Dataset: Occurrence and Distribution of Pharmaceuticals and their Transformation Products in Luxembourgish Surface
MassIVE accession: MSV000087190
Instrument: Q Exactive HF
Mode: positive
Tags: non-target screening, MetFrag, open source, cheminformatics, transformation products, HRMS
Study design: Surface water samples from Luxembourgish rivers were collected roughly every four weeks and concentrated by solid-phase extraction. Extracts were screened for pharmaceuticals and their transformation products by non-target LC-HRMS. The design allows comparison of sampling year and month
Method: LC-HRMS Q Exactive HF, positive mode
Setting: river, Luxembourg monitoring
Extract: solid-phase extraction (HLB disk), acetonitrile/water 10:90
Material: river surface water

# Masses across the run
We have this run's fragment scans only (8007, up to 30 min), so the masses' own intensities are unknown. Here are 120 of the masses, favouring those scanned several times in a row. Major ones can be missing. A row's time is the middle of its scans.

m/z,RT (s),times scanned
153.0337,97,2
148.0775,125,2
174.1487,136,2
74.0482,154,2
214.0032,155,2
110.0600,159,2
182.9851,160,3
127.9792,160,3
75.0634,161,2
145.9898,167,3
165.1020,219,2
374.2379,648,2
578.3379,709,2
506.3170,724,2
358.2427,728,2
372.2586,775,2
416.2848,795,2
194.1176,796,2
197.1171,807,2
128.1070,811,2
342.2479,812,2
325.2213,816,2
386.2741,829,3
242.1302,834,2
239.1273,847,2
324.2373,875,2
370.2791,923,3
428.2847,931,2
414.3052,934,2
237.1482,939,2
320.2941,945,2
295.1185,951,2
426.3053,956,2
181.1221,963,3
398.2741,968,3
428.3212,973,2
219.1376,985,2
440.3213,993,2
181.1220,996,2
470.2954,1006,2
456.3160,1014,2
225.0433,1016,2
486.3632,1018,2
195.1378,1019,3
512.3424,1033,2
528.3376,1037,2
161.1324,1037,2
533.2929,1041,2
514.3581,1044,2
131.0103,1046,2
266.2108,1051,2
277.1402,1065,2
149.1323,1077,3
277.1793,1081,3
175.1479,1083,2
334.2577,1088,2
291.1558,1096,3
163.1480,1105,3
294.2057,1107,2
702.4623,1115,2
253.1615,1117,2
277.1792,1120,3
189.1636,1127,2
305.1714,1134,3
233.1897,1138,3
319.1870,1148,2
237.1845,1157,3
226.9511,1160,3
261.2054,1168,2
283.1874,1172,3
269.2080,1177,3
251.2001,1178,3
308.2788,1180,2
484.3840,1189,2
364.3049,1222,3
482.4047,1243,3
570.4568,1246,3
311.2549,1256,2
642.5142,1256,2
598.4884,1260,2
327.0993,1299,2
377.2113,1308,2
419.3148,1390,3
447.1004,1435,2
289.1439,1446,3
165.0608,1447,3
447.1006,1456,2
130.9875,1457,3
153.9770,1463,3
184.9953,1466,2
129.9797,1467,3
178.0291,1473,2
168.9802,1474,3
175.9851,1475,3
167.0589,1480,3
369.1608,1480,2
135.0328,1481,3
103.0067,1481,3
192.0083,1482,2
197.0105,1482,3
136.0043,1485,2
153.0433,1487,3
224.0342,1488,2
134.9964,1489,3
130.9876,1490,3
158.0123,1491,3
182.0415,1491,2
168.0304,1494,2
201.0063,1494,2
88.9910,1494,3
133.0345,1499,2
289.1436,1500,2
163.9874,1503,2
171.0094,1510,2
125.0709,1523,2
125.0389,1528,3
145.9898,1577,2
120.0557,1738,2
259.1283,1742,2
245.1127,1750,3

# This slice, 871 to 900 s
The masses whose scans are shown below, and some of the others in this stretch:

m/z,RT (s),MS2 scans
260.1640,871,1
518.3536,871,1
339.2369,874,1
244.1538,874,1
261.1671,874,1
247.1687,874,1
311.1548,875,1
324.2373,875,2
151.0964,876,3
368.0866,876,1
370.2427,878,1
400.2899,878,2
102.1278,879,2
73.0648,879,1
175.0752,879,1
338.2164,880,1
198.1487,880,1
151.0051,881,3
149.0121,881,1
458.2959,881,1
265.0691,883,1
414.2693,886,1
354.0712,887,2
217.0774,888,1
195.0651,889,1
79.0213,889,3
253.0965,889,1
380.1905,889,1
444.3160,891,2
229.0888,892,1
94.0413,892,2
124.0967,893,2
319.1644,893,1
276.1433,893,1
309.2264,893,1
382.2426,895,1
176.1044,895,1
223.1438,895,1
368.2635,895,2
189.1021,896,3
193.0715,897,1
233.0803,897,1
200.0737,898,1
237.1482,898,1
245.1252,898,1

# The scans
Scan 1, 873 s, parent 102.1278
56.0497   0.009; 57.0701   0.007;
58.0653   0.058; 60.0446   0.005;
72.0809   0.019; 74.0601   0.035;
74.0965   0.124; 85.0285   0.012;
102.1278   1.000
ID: [M+H]+ of C6H15N, probably Triethylamine, CCN(CC)CC. Class: Organonitrogen compounds.
Candidates for C6H15N [M+H]+, with the chance of each:
Triethylamine, CCN(CC)CC, p=76%
not listed, p=24%
Assigned peaks:
57.0701: C4H9+ loss of C2H7N
58.0653: C3H8N+ loss of C3H8
72.0809: C4H10N+ loss of C2H6
74.0965: C4H12N+ loss of C2H4
102.1278: C6H16N+ (precursor)

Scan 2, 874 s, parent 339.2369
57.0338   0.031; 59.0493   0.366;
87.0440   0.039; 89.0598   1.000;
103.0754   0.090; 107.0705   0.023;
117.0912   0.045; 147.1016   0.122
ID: C16H35O7+; most likely C16H34O7 as [M+H]+. No structure assigned. Class: Organooxygen compounds.
Assigned peaks:
59.0493: C3H7O+
89.0598: C4H9O2+
103.0754: C5H11O2+
117.0912: C6H13O2+
147.1016: C7H15O3+

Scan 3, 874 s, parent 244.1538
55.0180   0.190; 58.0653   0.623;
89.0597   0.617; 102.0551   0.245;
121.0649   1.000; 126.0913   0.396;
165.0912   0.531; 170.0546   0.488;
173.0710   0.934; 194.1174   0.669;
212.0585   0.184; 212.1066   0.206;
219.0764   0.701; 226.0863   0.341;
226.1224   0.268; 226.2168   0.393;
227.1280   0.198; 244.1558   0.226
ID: The ion is C12H22NO4+.
Assigned peaks:
55.0180: C3H3O+
58.0653: C3H8N+
89.0597: C4H9O2+
102.0551: C4H8NO2+
121.0649: C8H9O+
126.0913: C7H12NO+
165.0912: C10H13O2+
194.1174: C11H16NO2+
227.1280: C12H19O4+ loss of NH3
244.1558: C12H22NO4+ (precursor)

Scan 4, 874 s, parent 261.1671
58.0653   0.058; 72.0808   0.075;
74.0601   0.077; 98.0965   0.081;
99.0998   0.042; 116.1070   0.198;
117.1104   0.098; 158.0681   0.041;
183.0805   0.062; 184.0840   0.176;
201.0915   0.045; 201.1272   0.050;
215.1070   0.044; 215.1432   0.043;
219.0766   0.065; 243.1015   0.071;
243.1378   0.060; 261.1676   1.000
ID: Low-mass fragments fit 98.0965 C6H12N+, 74.0601 C3H8NO+, 72.0808 C4H10N+, 58.0653 C3H8N+. No confident formula. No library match.

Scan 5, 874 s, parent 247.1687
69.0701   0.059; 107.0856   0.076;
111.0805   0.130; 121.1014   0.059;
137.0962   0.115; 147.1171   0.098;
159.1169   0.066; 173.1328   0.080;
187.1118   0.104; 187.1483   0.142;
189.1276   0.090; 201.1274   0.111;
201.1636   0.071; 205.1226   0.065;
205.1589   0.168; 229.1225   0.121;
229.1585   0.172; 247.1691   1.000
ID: The ion is C16H23O2+.
Assigned peaks:
69.0701: C5H9+
107.0856: C8H11+
111.0805: C7H11O+
121.1014: C9H13+
137.0962: C9H13O+
147.1171: C11H15+
159.1169: C12H15+ loss of C4H8O2
173.1328: C13H17+ loss of C3H6O2
187.1118: C13H15O+ loss of C3H8O
187.1483: C14H19+ loss of C2H4O2
189.1276: C13H17O+ loss of C3H6O
201.1274: C14H17O+ loss of C2H6O
201.1636: C15H21+ loss of CH2O2
205.1226: C13H17O2+ loss of C3H6
205.1589: C14H21O+ loss of C2H2O
229.1585: C16H21O+ loss of H2O
247.1691: C16H23O2+ (precursor)

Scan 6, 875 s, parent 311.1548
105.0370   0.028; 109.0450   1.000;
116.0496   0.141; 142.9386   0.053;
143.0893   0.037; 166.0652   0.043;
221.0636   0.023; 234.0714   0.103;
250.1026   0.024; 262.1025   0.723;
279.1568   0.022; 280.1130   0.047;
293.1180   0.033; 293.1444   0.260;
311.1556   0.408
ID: [M+H]+ of C19H19FN2O. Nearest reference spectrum N-desmethyl-citalopram, c1cc(C#N)cc2c1C(CCCNC)(c1ccc(F)cc1)OC2; the fit is partial, so an isomer is as likely.
Assigned peaks:
109.0450: C7H6F+
166.0652: C12H8N+
234.0714: C16H9FN+
250.1026: C17H13FN+ loss of C2H7NO
262.1025: C18H13FN+
293.1444: C19H18FN2+ loss of H2O
311.1556: C19H20FN2O+ (precursor)

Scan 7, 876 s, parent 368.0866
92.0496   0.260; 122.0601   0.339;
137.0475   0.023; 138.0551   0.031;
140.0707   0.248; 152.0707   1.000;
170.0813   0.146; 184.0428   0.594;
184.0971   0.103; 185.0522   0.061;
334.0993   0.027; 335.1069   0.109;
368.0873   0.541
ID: Neutral formula C16H15F2N3O3S ([M+H]+); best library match Pantoprazole sulfide, SMILES C(F)(F)Oc1ccc2[nH]c(SCc3nccc(OC)c3OC)nc2c1.
Assigned peaks:
122.0601: C7H8NO+
152.0707: C8H10NO2+ from *Cc1nccc(OC)c1OC
334.0993: C16H14F2N3O3+ loss of H2S
335.1069: C16H15F2N3O3+•
368.0873: C16H16F2N3O3S+ (precursor)

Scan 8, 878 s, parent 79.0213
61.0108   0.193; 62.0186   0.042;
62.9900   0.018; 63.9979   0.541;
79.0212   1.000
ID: Dimethyl sulfoxide, C[S+](C)[O-]; C2H6OS, [M+H]+. No standard was run.
Candidates for C2H6OS [M+H]+, with the chance of each:
Dimethyl sulfoxide, C[S+](C)[O-], p=90%
not listed, p=10%
Assigned peaks:
61.0108: C2H5S+ loss of H2O
79.0212: C2H7OS+ (precursor)

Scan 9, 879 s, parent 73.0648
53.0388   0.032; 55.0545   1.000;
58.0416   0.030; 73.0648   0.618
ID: C4H9O+; most likely C4H8O as [M+H]+. No structure assigned. Class: Organooxygen compounds.
Candidates for C4H8O [M+H]+, with the chance of each:
Butanone, CCC(C)=O, p=47%
2-methylpropanal, CC(C)C=O, p=11%
not listed, p=42%
Assigned peaks:
55.0545: C4H7+ loss of H2O
73.0648: C4H9O+ (precursor)

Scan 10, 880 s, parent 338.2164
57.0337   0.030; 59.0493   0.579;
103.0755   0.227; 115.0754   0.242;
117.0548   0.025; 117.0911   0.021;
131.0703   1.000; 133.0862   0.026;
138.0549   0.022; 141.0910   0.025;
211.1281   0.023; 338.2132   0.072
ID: Tentative composition C15H32NO7+.
Assigned peaks:
59.0493: C3H7O+
103.0755: C5H11O2+
115.0754: C6H11O2+
131.0703: C6H11O3+

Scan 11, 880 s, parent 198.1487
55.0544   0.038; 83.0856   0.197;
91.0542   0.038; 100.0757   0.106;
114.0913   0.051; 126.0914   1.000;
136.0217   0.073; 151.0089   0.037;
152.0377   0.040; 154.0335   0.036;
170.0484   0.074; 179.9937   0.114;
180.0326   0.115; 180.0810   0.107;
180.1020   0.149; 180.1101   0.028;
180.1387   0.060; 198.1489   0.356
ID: The ion is C11H20NO2+. A better scan would help confirm this.
Assigned peaks:
83.0856: C6H11+
100.0757: C5H10NO+ loss of C6H10O
114.0913: C6H12NO+ loss of C5H8O
126.0914: C7H12NO+ loss of C4H8O
180.1387: C11H18NO+ loss of H2O
198.1489: C11H20NO2+ (precursor)

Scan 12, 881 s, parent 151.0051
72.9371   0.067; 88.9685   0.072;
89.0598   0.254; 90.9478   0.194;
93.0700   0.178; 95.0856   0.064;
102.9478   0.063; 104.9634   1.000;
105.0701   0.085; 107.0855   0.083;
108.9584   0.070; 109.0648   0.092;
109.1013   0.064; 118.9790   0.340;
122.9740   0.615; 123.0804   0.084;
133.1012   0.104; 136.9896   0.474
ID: Likely inorganic or metal-containing ion.

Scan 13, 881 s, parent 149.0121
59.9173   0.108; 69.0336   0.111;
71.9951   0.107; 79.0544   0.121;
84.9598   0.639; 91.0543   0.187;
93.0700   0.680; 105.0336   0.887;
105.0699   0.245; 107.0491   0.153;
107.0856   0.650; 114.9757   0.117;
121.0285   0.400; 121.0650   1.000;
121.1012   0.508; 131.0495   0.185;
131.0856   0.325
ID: No confident formula. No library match.

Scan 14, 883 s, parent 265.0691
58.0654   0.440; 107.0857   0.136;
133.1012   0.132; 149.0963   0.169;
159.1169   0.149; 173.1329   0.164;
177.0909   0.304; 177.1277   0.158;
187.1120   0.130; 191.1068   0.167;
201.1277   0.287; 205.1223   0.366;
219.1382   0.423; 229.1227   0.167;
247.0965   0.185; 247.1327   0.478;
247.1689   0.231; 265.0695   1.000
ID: The ion is C12H10N4NaO2+. Another ion of the same compound would help confirm this.

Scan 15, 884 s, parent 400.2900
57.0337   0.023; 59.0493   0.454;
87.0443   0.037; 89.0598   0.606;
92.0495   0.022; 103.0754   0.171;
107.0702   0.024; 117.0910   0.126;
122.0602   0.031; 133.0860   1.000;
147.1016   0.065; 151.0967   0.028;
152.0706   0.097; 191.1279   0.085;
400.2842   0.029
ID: C18H42NO8+; most likely C18H38O8 as [M+NH4]+. No structure assigned.
Candidates for C18H38O8 [M+NH4]+, with the chance of each:
CC(CO)OCC(C)OCC(C)OCC(C)OCCOCCOCCO (in silico), p=6%
CCCCOCCOCCOCCOCCOCCOCCOCCO, p=4%
CC(O)COC(C)COC(C)COC(C)COCCOCCOCCO (in silico), p=3%
not listed, p=87%
Assigned peaks:
59.0493: C3H7O+
89.0598: C4H9O2+
103.0754: C5H11O2+
117.0910: C6H13O2+
133.0860: C6H13O3+
147.1016: C7H15O3+
152.0706: C8H10NO2+
191.1279: C9H19O4+

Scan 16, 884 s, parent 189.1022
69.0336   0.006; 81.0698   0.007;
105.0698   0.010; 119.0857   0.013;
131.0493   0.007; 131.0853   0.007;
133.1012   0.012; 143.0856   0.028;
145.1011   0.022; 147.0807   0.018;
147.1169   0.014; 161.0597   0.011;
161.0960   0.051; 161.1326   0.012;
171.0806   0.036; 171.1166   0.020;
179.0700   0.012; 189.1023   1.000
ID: Tentative composition C11H13N2O+.

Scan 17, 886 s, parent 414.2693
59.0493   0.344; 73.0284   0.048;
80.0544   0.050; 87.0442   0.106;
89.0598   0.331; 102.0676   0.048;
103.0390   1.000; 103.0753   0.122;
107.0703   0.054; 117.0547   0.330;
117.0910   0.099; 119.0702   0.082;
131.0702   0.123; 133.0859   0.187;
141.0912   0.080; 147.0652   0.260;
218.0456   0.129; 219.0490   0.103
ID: [M+NH4]+ of C18H36O9; best candidate, uncertain: CC(C)(C)OC(=O)COCCOCCOCCOCCOCCOCCO. Class: Carboxylic acids and derivatives.
Candidates for C18H36O9 [M+NH4]+, with the chance of each:
CC(C)(C)OC(=O)COCCOCCOCCOCCOCCOCCO, p=51%
CCCCOC(=O)COCCOCCOCCOCCOCCOCCO, p=6%
not listed, p=43%
Assigned peaks:
59.0493: C3H7O+
73.0284: C3H5O2+
87.0442: C4H7O2+
89.0598: C4H9O2+
103.0390: C4H7O3+
103.0753: C5H11O2+
107.0703: C4H11O3+
117.0547: C5H9O3+
117.0910: C6H13O2+
119.0702: C5H11O3+
131.0702: C6H11O3+
133.0859: C6H13O3+
141.0912: C8H13O2+
147.0652: C6H11O4+
219.0490: C8H11O7+

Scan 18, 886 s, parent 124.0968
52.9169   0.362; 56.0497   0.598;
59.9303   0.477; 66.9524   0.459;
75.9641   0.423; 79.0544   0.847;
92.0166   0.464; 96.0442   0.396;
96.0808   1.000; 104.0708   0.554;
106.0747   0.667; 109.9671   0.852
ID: Tentative composition C4H14NO3+. A better scan would help confirm this.

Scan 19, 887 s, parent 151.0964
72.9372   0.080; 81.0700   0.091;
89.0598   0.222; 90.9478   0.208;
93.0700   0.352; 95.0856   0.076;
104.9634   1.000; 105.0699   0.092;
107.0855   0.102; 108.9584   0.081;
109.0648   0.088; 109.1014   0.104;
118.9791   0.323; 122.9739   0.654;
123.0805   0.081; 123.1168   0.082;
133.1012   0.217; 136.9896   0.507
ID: C6H15O4+; most likely C6H14O4 as [M+H]+. No structure assigned. Some main peaks are unassigned, so the spectrum may be mixed.

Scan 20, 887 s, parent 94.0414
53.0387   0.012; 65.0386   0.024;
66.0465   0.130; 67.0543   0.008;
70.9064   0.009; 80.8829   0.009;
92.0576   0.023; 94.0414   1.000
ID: Neutral losses: CO to 66.0465. Low-mass fragments fit 65.0386 C5H5+, 53.0387 C4H5+. No confident formula. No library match.

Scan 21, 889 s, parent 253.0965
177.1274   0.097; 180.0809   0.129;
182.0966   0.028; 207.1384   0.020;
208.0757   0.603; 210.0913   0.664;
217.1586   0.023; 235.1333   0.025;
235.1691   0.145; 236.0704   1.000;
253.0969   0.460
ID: C15H13N2O2+; most likely C15H12N2O2 as [M+H]+. No structure assigned. Class: Benzazepines.
Assigned peaks:
180.0809: C13H10N+ loss of C2H3NO2
208.0757: C14H10NO+ loss of CH3NO
210.0913: C14H12NO+ loss of HNCO
236.0704: C15H10NO2+ loss of NH3
253.0969: C15H13N2O2+ (precursor)

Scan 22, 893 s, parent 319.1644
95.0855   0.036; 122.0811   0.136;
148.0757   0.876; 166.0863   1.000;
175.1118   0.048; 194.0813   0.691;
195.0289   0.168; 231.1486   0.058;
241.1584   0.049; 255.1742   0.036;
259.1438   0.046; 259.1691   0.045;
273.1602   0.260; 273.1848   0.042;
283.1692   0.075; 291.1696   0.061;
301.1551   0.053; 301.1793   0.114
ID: C17H23N2O4+; most likely C17H22N2O4 as [M+H]+. No structure assigned.
Assigned peaks:
122.0811: C4H12NO3+
148.0757: C9H10NO+
166.0863: C9H12NO2+
175.1118: C12H15O+
194.0813: C10H12NO3+
231.1486: C14H19N2O+ loss of C3H4O3
259.1438: C15H19N2O2+ loss of C2H4O2
273.1602: C16H21N2O2+ loss of CH2O2
291.1696: C16H23N2O3+ loss of CO
301.1551: C17H21N2O3+ loss of H2O

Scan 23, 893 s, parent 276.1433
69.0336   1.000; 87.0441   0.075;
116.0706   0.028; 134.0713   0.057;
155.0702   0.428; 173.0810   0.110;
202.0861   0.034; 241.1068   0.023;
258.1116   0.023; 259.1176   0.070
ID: C12H22NO6+; most likely C12H18O6 as [M+NH4]+. No structure assigned.
Candidates for C12H18O6 [M+NH4]+, with the chance of each:
3,8,12-trimethyl-1,5,9-trioxacyclododecane-2,6,10-trione, CC1CC(=O)OCC(C)C(=O)OC(C)CC(=O)O1, p=10%
C=C(C)C(=O)OCC(O)C(O)COC(=O)C(=C)C, p=8%
4,8,12-trimethyl-1,5,9-trioxacyclododecane-2,6,10-trione, CC1CC(=O)OC(C)CC(=O)OC(C)CC(=O)O1, p=8%
CC=CC(=O)OCC(O)C(O)COC(=O)C=CC, p=7%
3-[3-[(Z)-but-2-enoyl]oxybutanoyloxy]butanoic acid, CC=CC(=O)OC(C)CC(=O)OC(C)CC(=O)O, p=5%
not listed, p=62%
Assigned peaks:
69.0336: C4H5O+
87.0441: C4H7O2+
155.0702: C8H11O3+
173.0810: C8H13O4+
259.1176: C12H19O6+ loss of NH3

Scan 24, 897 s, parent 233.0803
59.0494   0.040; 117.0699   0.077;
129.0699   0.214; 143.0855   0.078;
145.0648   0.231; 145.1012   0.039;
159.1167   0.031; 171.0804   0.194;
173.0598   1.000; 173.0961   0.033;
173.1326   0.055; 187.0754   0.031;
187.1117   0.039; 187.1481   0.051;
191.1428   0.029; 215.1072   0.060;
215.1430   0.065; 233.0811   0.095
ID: The ion is C13H13O4+.
Assigned peaks:
59.0494: C3H7O+
117.0699: C9H9+
129.0699: C10H9+
143.0855: C11H11+ loss of C2H2O4
145.0648: C10H9O+ loss of C3H4O3
171.0804: C12H11O+ loss of CH2O3
173.0598: C11H9O2+ loss of C2H4O2
233.0811: C13H13O4+ (precursor)

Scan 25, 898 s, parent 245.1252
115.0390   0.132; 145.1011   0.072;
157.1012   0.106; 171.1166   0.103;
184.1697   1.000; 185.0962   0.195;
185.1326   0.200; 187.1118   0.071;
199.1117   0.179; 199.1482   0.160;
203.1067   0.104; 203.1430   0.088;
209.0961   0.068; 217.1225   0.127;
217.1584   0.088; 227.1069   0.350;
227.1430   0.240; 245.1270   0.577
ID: Tentative composition C12H18N2NaO2+. Another ion of the same compound would help confirm this.

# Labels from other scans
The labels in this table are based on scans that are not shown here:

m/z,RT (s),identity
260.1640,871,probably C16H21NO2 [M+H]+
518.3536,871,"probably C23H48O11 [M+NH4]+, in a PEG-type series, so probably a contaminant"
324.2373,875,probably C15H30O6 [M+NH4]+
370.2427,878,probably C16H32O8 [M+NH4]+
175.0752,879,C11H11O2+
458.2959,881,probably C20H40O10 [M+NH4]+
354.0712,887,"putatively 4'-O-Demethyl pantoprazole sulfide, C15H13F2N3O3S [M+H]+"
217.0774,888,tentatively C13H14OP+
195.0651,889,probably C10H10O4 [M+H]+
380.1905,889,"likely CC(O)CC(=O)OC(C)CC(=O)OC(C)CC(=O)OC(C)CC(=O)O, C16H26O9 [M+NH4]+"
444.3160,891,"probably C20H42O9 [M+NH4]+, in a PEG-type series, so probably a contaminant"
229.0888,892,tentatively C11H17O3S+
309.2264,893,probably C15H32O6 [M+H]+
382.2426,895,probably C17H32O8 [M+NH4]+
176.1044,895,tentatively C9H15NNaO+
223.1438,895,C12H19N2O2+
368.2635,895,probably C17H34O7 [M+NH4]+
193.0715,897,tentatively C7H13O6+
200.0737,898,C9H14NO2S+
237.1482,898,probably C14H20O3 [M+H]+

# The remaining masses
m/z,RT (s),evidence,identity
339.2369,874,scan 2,probably C16H34O7 [M+H]+
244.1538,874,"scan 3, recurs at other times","C12H22NO4+ (perhaps background, or a peak's tail)"
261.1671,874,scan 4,unknown
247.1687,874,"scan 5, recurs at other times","C16H23O2+ (perhaps background, or a peak's tail)"
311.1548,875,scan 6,"tentatively N-desmethyl-citalopram or an isomer, C19H19FN2O [M+H]+"
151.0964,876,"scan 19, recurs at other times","probably C6H14O4 [M+H]+ (the spectrum may be mixed) (perhaps background, or a peak's tail)"
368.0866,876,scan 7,"putatively Pantoprazole sulfide, C16H15F2N3O3S [M+H]+"
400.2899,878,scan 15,"probably C18H38O8 [M+NH4]+, in a PEG-type series, so probably a contaminant"
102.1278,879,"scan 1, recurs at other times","likely Triethylamine, C6H15N [M+H]+, usually a lab contaminant (perhaps background, or a peak's tail)"
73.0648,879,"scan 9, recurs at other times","probably C4H8O [M+H]+ (perhaps background, or a peak's tail)"
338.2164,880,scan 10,tentatively C15H32NO7+
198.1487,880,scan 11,probably C11H20NO2+
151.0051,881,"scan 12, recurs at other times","probably an inorganic or metal-containing ion (perhaps background, or a peak's tail)"
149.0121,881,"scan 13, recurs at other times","unknown (perhaps background, or a peak's tail)"
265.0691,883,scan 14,probably C12H10N4NaO2+
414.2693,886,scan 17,"tentatively CC(C)(C)OC(=O)COCCOCCOCCOCCOCCOCCO, C18H36O9 [M+NH4]+, usually a lab contaminant"
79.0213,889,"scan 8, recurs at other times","Dimethyl sulfoxide, C2H6OS [M+H]+, usually a lab contaminant (perhaps background, or a peak's tail)"
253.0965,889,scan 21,probably C15H12N2O2 [M+H]+
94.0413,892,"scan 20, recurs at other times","unknown (perhaps background, or a peak's tail)"
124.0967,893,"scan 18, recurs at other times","tentatively C4H14NO3+ (perhaps background, or a peak's tail)"
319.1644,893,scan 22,probably C17H22N2O4 [M+H]+
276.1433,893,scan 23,probably C12H18O6 [M+NH4]+
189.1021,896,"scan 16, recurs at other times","tentatively C11H13N2O+ (perhaps background, or a peak's tail)"
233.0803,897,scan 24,C13H13O4+
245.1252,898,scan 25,tentatively C12H18N2NaO2+